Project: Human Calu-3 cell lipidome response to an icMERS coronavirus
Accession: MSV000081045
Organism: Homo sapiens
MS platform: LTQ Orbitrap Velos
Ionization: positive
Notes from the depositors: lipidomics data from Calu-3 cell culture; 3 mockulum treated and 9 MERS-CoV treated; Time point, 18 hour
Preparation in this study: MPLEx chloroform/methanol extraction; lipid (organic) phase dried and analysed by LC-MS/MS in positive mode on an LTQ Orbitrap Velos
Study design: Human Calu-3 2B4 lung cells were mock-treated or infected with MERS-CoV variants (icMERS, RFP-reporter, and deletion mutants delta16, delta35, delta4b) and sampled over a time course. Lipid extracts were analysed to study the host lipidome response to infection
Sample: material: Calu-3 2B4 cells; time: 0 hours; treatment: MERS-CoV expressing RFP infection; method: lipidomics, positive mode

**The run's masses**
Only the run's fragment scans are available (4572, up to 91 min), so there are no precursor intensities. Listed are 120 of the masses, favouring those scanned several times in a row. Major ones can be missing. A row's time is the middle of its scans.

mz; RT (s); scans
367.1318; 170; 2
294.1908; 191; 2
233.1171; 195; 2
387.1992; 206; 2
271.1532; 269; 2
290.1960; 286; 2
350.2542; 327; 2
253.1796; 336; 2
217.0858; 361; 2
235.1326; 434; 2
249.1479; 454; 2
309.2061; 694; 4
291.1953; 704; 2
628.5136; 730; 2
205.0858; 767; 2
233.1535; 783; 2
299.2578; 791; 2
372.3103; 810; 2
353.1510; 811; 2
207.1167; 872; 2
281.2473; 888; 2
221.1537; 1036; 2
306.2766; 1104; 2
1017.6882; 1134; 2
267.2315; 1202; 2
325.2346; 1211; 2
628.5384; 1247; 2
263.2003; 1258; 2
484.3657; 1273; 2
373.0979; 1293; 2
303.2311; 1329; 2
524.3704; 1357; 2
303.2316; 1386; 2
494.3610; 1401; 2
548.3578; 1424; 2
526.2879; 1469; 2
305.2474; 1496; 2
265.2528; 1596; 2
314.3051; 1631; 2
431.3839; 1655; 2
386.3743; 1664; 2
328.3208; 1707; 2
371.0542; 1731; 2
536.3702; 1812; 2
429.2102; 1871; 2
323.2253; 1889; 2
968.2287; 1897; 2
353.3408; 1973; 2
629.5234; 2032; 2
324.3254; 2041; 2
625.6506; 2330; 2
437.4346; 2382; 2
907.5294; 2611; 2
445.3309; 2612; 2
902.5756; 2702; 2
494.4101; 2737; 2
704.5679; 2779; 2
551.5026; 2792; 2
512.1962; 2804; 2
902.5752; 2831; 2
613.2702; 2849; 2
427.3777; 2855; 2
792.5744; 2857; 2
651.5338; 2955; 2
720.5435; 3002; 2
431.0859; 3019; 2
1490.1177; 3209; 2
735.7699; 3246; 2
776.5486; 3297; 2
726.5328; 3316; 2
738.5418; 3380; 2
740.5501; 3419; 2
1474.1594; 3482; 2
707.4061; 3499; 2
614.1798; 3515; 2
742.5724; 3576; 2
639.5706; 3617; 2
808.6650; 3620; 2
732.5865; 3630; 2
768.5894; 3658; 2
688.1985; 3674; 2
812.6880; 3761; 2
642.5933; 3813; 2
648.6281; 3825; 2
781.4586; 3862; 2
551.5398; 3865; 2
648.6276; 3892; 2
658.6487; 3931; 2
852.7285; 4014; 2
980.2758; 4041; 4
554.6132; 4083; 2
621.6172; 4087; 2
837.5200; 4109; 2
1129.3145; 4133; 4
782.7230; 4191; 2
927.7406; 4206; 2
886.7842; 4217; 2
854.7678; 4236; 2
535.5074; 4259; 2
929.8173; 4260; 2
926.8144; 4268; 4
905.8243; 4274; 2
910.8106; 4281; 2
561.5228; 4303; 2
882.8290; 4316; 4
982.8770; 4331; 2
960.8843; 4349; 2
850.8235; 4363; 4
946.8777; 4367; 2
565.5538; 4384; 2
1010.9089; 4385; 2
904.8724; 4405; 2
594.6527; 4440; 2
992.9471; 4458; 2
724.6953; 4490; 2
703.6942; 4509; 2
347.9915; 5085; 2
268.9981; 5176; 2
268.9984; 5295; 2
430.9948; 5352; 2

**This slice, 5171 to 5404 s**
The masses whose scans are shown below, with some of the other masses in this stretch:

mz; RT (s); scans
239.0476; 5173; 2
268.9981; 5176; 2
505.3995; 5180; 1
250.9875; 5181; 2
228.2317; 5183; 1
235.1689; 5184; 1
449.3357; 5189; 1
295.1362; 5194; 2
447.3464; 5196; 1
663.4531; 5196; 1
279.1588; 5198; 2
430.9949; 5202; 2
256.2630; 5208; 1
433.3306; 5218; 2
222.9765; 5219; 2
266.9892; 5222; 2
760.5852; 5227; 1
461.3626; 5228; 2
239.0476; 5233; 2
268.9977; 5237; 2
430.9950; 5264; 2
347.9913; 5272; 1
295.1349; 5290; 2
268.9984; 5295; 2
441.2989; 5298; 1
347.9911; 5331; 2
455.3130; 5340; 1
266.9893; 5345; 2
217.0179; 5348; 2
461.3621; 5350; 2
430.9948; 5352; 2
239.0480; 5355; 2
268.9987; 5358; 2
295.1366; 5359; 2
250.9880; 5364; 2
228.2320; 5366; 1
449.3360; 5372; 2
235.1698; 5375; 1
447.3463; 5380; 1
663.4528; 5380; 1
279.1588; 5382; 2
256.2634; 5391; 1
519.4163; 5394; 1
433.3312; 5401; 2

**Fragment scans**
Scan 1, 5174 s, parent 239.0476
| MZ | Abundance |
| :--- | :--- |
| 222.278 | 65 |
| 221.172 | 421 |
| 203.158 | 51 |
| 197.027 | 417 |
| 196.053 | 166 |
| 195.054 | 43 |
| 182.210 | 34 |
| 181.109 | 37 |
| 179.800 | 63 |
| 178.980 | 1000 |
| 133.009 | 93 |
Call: Likely inorganic or metal-containing ion. A better scan would help confirm this.

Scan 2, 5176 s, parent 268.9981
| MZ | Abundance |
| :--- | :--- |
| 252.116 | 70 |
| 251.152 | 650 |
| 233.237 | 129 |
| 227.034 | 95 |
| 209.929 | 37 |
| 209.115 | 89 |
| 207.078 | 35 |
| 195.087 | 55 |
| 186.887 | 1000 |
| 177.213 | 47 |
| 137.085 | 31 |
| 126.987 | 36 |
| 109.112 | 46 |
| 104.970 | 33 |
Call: Probably not a sample metabolite as such: salt cluster ion, C6H9O6Na4+. A better scan would help confirm this.

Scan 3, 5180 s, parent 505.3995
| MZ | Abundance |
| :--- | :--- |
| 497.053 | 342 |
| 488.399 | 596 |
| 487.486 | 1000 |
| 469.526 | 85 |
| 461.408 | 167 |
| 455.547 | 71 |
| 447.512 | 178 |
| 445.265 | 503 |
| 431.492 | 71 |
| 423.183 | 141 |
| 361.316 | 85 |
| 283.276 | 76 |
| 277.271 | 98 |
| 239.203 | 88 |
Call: Best ion formula, uncertain: C30H53N2O4+. A better scan would help confirm this.

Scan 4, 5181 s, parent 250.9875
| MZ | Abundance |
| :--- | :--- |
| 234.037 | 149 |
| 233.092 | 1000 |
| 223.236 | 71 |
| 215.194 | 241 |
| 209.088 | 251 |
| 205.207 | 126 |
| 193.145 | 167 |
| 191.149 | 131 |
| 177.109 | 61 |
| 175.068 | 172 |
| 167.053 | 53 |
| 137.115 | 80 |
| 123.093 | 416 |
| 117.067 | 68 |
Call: Likely inorganic or metal-containing ion. A better scan would help confirm this.

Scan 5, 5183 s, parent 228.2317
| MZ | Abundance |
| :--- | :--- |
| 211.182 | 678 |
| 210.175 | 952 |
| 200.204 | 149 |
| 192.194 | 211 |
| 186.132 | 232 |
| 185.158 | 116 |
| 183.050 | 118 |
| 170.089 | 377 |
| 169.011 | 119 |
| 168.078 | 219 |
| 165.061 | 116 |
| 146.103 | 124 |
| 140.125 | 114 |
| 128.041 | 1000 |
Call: Best ion formula, uncertain: C14H30NO+. A better scan would help confirm this. Some main peaks are unassigned, so the spectrum may be mixed.

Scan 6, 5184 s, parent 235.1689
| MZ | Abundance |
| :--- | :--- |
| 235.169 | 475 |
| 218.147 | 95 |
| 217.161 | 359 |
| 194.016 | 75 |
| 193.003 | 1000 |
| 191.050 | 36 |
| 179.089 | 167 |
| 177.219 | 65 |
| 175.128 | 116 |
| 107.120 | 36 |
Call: Best ion formula, uncertain: C15H23O2+. A better scan would help confirm this. Some main peaks are unassigned, so the spectrum may be mixed.

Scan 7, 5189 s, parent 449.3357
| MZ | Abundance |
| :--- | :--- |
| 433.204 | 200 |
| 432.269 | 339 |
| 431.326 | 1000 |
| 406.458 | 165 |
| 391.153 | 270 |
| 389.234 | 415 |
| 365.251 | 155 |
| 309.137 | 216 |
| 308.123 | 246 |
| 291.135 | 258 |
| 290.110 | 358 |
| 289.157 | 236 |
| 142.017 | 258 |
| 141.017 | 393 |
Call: Best ion formula, uncertain: C26H45N2O4+. A better scan would help confirm this.

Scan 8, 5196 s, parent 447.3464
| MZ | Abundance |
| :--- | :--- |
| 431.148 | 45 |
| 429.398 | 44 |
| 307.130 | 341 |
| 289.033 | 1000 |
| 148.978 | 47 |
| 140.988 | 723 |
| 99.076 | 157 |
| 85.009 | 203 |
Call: Best ion formula, uncertain: C28H47O4+. A better scan would help confirm this. Some main peaks are unassigned, so the spectrum may be mixed.

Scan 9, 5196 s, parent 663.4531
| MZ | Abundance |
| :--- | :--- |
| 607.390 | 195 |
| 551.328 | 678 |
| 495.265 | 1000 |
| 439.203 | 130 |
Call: Tentatively Tris(2,4-di-tert-butylphenyl)phosphate, CC(C)(C)c1ccc(OP(=O)(Oc2ccc(C(C)(C)C)cc2C(C)(C)C)Oc2ccc(C(C)(C)C)cc2C(C)(C)C)c(C(C)(C)C)c1 (C42H63O4P, [M+H]+).
Peaks:
  607.390 C38H56O4P+
  551.328 C34H48O4P+
  495.265 C30H40O4P+
  439.203 C26H32O4P+
Possible structures for C42H63O4P [M+H]+ (probability):
  Tris(2,4-di-tert-butylphenyl)phosphate, CC(C)(C)c1ccc(OP(=O)(Oc2ccc(C(C)(C)C)cc2C(C)(C)C)Oc2ccc(C(C)(C)C)cc2C(C)(C)C)c(C(C)(C)C)c1 0.54
  tris(3,5-ditert-butylphenyl) phosphate, CC(C)(C)c1cc(OP(=O)(Oc2cc(C(C)(C)C)cc(C(C)(C)C)c2)Oc2cc(C(C)(C)C)cc(C(C)(C)C)c2)cc(C(C)(C)C)c1 0.04
  not listed 0.42

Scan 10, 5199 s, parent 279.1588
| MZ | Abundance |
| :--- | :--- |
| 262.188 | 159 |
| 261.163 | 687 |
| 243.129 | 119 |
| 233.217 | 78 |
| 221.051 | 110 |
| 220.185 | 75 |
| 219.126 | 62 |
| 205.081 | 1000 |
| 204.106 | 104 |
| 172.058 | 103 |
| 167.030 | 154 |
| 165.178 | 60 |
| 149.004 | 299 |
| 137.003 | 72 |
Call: Best ion formula, uncertain: C16H23O4+. Some main peaks are unassigned, so the spectrum may be mixed.

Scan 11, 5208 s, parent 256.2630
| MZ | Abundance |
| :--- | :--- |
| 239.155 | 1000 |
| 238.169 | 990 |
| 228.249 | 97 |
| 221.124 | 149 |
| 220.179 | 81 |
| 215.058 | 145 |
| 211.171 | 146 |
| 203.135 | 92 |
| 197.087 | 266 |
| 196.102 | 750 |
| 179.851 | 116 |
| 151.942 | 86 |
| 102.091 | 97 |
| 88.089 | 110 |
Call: Best ion formula, uncertain: C16H34NO+.

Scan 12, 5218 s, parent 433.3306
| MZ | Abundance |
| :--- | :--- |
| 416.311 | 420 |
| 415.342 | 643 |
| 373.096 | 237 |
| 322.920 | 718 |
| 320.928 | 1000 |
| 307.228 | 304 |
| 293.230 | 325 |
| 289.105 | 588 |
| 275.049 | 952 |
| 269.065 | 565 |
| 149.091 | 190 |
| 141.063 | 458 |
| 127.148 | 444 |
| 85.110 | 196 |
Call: Best ion formula, uncertain: C27H45O4+. Some main peaks are unassigned, so the spectrum may be mixed.

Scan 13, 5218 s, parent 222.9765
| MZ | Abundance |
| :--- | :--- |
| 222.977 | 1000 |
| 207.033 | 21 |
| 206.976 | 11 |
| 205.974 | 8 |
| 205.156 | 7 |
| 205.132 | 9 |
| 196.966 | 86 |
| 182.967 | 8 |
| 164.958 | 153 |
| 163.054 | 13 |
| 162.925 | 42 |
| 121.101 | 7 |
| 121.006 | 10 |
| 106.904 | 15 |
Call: Likely inorganic or metal-containing ion.

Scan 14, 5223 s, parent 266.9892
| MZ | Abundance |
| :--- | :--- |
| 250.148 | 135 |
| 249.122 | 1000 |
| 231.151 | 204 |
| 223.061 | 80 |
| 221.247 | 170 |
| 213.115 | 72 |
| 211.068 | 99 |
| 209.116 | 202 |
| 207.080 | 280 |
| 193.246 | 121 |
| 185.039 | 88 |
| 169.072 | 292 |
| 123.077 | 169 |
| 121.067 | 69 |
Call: Likely inorganic or metal-containing ion. A better scan would help confirm this.

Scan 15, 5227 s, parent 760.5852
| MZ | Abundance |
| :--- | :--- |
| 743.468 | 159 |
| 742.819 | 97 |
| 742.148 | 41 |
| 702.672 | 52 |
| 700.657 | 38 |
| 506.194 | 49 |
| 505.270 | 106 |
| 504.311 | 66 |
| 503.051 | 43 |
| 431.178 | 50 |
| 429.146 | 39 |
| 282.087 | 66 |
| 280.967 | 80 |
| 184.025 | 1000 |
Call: Best ion formula, uncertain: C42H83NO8P+. A better scan would help confirm this.

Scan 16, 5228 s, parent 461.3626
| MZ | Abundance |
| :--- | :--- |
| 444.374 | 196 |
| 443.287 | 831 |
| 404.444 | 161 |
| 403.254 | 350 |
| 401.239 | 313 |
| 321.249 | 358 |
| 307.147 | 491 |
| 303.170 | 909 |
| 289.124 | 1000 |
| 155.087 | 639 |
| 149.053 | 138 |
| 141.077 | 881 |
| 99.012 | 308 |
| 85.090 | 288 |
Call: Best ion formula, uncertain: C29H49O4+. A better scan would help confirm this. Some main peaks are unassigned, so the spectrum may be mixed.

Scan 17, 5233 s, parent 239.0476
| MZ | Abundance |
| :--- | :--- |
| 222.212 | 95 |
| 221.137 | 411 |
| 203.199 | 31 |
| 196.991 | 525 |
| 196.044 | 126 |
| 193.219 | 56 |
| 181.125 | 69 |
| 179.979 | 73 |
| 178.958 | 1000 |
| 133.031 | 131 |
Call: Likely inorganic or metal-containing ion. A better scan would help confirm this.

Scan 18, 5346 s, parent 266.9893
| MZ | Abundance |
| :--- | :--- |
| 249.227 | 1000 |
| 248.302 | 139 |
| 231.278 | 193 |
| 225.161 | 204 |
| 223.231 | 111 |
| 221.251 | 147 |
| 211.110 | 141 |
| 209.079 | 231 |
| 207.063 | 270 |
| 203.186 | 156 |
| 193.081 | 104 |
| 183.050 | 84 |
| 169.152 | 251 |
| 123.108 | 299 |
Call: Likely inorganic or metal-containing ion. A better scan would help confirm this.

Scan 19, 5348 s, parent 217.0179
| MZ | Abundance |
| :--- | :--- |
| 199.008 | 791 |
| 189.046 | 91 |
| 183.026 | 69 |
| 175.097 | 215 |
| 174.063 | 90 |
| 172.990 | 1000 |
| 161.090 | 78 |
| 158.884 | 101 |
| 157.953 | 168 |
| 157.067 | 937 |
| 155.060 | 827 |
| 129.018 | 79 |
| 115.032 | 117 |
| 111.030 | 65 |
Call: Mass differences fit H2O to 199.008. Low-mass fragments fit 129.018 C5H5O4+. No formula scored well. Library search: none.

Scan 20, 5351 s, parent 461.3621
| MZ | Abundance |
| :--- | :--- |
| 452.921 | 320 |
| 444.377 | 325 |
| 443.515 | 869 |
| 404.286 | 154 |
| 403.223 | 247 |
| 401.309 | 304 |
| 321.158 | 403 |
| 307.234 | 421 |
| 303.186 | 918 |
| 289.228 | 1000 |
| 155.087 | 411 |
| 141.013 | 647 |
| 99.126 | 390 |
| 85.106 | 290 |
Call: Best ion formula, uncertain: C29H49O4+. A better scan would help confirm this. Some main peaks are unassigned, so the spectrum may be mixed.

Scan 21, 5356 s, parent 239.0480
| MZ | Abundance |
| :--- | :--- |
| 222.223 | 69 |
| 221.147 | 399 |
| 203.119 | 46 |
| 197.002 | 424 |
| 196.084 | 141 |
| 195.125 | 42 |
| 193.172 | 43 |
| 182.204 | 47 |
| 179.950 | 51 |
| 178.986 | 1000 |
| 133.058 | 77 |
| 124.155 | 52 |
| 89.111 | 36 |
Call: Likely inorganic or metal-containing ion. A better scan would help confirm this.

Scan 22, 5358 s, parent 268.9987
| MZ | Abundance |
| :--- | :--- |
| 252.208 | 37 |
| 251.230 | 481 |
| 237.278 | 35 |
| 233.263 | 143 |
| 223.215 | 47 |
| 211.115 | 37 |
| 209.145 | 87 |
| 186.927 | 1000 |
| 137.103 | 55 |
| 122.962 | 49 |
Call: Probably not a sample metabolite as such: salt cluster ion, C6H9O6Na4+. A better scan would help confirm this.

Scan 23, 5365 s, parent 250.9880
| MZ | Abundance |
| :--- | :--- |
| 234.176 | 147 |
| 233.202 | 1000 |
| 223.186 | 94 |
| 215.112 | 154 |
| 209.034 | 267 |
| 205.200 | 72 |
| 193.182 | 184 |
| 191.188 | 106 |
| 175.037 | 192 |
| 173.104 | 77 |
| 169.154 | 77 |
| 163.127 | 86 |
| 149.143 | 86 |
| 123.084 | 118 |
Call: Likely inorganic or metal-containing ion. A better scan would help confirm this.

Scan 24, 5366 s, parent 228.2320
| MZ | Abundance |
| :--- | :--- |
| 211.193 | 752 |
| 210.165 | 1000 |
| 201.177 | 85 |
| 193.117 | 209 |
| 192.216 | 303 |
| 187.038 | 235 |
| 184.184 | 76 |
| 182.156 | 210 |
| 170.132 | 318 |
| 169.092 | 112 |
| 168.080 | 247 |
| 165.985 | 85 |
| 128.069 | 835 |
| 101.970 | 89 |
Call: Best ion formula, uncertain: C14H30NO+. Some main peaks are unassigned, so the spectrum may be mixed.

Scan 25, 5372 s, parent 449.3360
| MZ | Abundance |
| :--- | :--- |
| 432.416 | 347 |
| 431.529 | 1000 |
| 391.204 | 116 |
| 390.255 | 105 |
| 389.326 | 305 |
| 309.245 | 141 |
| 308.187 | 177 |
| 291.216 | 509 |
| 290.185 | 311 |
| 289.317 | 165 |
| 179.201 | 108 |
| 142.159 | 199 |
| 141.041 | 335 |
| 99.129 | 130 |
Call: Best ion formula, uncertain: C26H45N2O4+. A better scan would help confirm this.

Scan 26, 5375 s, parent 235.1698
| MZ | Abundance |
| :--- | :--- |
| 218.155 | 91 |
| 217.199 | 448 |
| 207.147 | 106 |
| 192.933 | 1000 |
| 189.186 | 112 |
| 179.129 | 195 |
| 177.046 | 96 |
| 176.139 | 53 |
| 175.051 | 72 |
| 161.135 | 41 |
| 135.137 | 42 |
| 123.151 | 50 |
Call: Best ion formula, uncertain: C15H23O2+. A better scan would help confirm this. Some main peaks are unassigned, so the spectrum may be mixed.

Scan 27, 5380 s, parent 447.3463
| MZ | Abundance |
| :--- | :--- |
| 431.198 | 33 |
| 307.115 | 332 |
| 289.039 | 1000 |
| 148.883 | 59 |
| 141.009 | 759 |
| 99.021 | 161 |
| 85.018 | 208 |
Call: Best ion formula, uncertain: C28H47O4+. A better scan would help confirm this. Some main peaks are unassigned, so the spectrum may be mixed.

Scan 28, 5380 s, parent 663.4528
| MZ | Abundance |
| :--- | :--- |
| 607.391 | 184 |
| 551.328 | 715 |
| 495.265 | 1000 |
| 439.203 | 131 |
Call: Tentatively Tris(2,4-di-tert-butylphenyl)phosphate, CC(C)(C)c1ccc(OP(=O)(Oc2ccc(C(C)(C)C)cc2C(C)(C)C)Oc2ccc(C(C)(C)C)cc2C(C)(C)C)c(C(C)(C)C)c1 (C42H63O4P, [M+H]+).
Peaks:
  607.391 C38H56O4P+
  551.328 C34H48O4P+
  495.265 C30H40O4P+
  439.203 C26H32O4P+
Possible structures for C42H63O4P [M+H]+ (probability):
  Tris(2,4-di-tert-butylphenyl)phosphate, CC(C)(C)c1ccc(OP(=O)(Oc2ccc(C(C)(C)C)cc2C(C)(C)C)Oc2ccc(C(C)(C)C)cc2C(C)(C)C)c(C(C)(C)C)c1 0.54
  tris(3,5-ditert-butylphenyl) phosphate, CC(C)(C)c1cc(OP(=O)(Oc2cc(C(C)(C)C)cc(C(C)(C)C)c2)Oc2cc(C(C)(C)C)cc(C(C)(C)C)c2)cc(C(C)(C)C)c1 0.04
  not listed 0.42

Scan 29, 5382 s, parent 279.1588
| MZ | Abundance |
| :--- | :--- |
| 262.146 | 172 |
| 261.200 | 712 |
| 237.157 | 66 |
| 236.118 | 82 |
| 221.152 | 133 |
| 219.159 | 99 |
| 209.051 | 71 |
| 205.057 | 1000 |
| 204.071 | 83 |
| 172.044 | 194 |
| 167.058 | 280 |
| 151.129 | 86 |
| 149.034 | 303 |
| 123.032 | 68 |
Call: Best ion formula, uncertain: C16H23O4+. Some main peaks are unassigned, so the spectrum may be mixed.

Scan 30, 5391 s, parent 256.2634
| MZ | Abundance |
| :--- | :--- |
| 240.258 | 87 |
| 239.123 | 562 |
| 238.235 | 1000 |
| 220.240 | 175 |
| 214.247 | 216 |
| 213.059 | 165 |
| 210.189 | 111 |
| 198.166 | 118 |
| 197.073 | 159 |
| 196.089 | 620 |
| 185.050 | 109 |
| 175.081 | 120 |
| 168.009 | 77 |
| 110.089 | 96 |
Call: Best ion formula, uncertain: C16H34NO+. A better scan would help confirm this.

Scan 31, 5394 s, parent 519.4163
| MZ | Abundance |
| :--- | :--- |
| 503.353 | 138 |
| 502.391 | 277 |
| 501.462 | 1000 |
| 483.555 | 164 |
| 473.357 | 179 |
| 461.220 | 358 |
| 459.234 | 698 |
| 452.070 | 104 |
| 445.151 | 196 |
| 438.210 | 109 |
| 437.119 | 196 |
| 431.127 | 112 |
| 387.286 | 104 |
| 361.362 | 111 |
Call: Best ion formula, uncertain: C31H55N2O4+. A better scan would help confirm this.

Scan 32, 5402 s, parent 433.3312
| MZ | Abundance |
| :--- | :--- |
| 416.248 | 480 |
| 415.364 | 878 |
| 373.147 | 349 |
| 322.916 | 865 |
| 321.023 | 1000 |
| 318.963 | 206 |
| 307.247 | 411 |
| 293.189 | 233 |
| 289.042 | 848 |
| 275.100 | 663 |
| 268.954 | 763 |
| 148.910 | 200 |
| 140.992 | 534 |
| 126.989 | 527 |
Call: Best ion formula, uncertain: C27H45O4+. A better scan would help confirm this. Some main peaks are unassigned, so the spectrum may be mixed.

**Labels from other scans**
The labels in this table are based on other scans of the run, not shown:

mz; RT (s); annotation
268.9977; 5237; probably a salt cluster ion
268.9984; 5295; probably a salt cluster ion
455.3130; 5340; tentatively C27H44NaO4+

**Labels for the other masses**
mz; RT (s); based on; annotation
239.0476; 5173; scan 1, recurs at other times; probably an inorganic or metal-containing ion (perhaps background, or a peak's tail)
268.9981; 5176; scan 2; probably a salt cluster ion
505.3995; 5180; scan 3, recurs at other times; tentatively C30H53N2O4+ (perhaps background, or a peak's tail)
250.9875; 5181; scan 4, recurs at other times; probably an inorganic or metal-containing ion (perhaps background, or a peak's tail)
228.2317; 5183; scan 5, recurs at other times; tentatively C14H30NO+ (the spectrum may be mixed) (perhaps background, or a peak's tail)
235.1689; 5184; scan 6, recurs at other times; tentatively C15H23O2+ (the spectrum may be mixed) (perhaps background, or a peak's tail)
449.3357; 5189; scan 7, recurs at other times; tentatively C26H45N2O4+ (perhaps background, or a peak's tail)
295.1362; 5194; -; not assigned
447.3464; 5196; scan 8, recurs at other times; tentatively C28H47O4+ (the spectrum may be mixed) (perhaps background, or a peak's tail)
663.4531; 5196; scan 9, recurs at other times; tentatively Tris(2,4-di-tert-butylphenyl)phosphate, C42H63O4P [M+H]+, usually a lab contaminant (perhaps background, or a peak's tail)
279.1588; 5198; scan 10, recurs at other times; tentatively C16H23O4+ (the spectrum may be mixed) (perhaps background, or a peak's tail)
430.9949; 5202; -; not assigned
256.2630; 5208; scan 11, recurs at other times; tentatively C16H34NO+ (perhaps background, or a peak's tail)
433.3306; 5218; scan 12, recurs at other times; tentatively C27H45O4+ (the spectrum may be mixed) (perhaps background, or a peak's tail)
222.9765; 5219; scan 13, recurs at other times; probably an inorganic or metal-containing ion (perhaps background, or a peak's tail)
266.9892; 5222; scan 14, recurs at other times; probably an inorganic or metal-containing ion (perhaps background, or a peak's tail)
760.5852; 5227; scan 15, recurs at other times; tentatively C42H83NO8P+ (perhaps background, or a peak's tail)
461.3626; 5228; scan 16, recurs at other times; tentatively C29H49O4+ (the spectrum may be mixed) (perhaps background, or a peak's tail)
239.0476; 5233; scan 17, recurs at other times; probably an inorganic or metal-containing ion (perhaps background, or a peak's tail)
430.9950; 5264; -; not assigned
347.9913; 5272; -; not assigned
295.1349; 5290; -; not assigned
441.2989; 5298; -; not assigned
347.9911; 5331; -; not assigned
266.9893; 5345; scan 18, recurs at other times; probably an inorganic or metal-containing ion (perhaps background, or a peak's tail)
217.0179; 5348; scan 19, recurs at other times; not assigned (perhaps background, or a peak's tail)
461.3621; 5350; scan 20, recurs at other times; tentatively C29H49O4+ (the spectrum may be mixed) (perhaps background, or a peak's tail)
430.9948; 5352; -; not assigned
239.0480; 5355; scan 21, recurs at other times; probably an inorganic or metal-containing ion (perhaps background, or a peak's tail)
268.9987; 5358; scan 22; probably a salt cluster ion
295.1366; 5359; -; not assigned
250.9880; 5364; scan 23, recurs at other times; probably an inorganic or metal-containing ion (perhaps background, or a peak's tail)
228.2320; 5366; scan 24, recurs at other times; tentatively C14H30NO+ (the spectrum may be mixed) (perhaps background, or a peak's tail)
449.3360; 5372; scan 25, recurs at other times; tentatively C26H45N2O4+ (perhaps background, or a peak's tail)
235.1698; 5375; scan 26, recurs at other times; tentatively C15H23O2+ (the spectrum may be mixed) (perhaps background, or a peak's tail)
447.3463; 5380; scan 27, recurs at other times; tentatively C28H47O4+ (the spectrum may be mixed) (perhaps background, or a peak's tail)
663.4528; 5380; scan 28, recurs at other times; tentatively Tris(2,4-di-tert-butylphenyl)phosphate, C42H63O4P [M+H]+, usually a lab contaminant (perhaps background, or a peak's tail)
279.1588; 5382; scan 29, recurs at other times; tentatively C16H23O4+ (the spectrum may be mixed) (perhaps background, or a peak's tail)
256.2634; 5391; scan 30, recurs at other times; tentatively C16H34NO+ (perhaps background, or a peak's tail)
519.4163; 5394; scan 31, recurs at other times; tentatively C31H55N2O4+ (perhaps background, or a peak's tail)
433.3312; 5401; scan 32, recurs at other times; tentatively C27H45O4+ (the spectrum may be mixed) (perhaps background, or a peak's tail)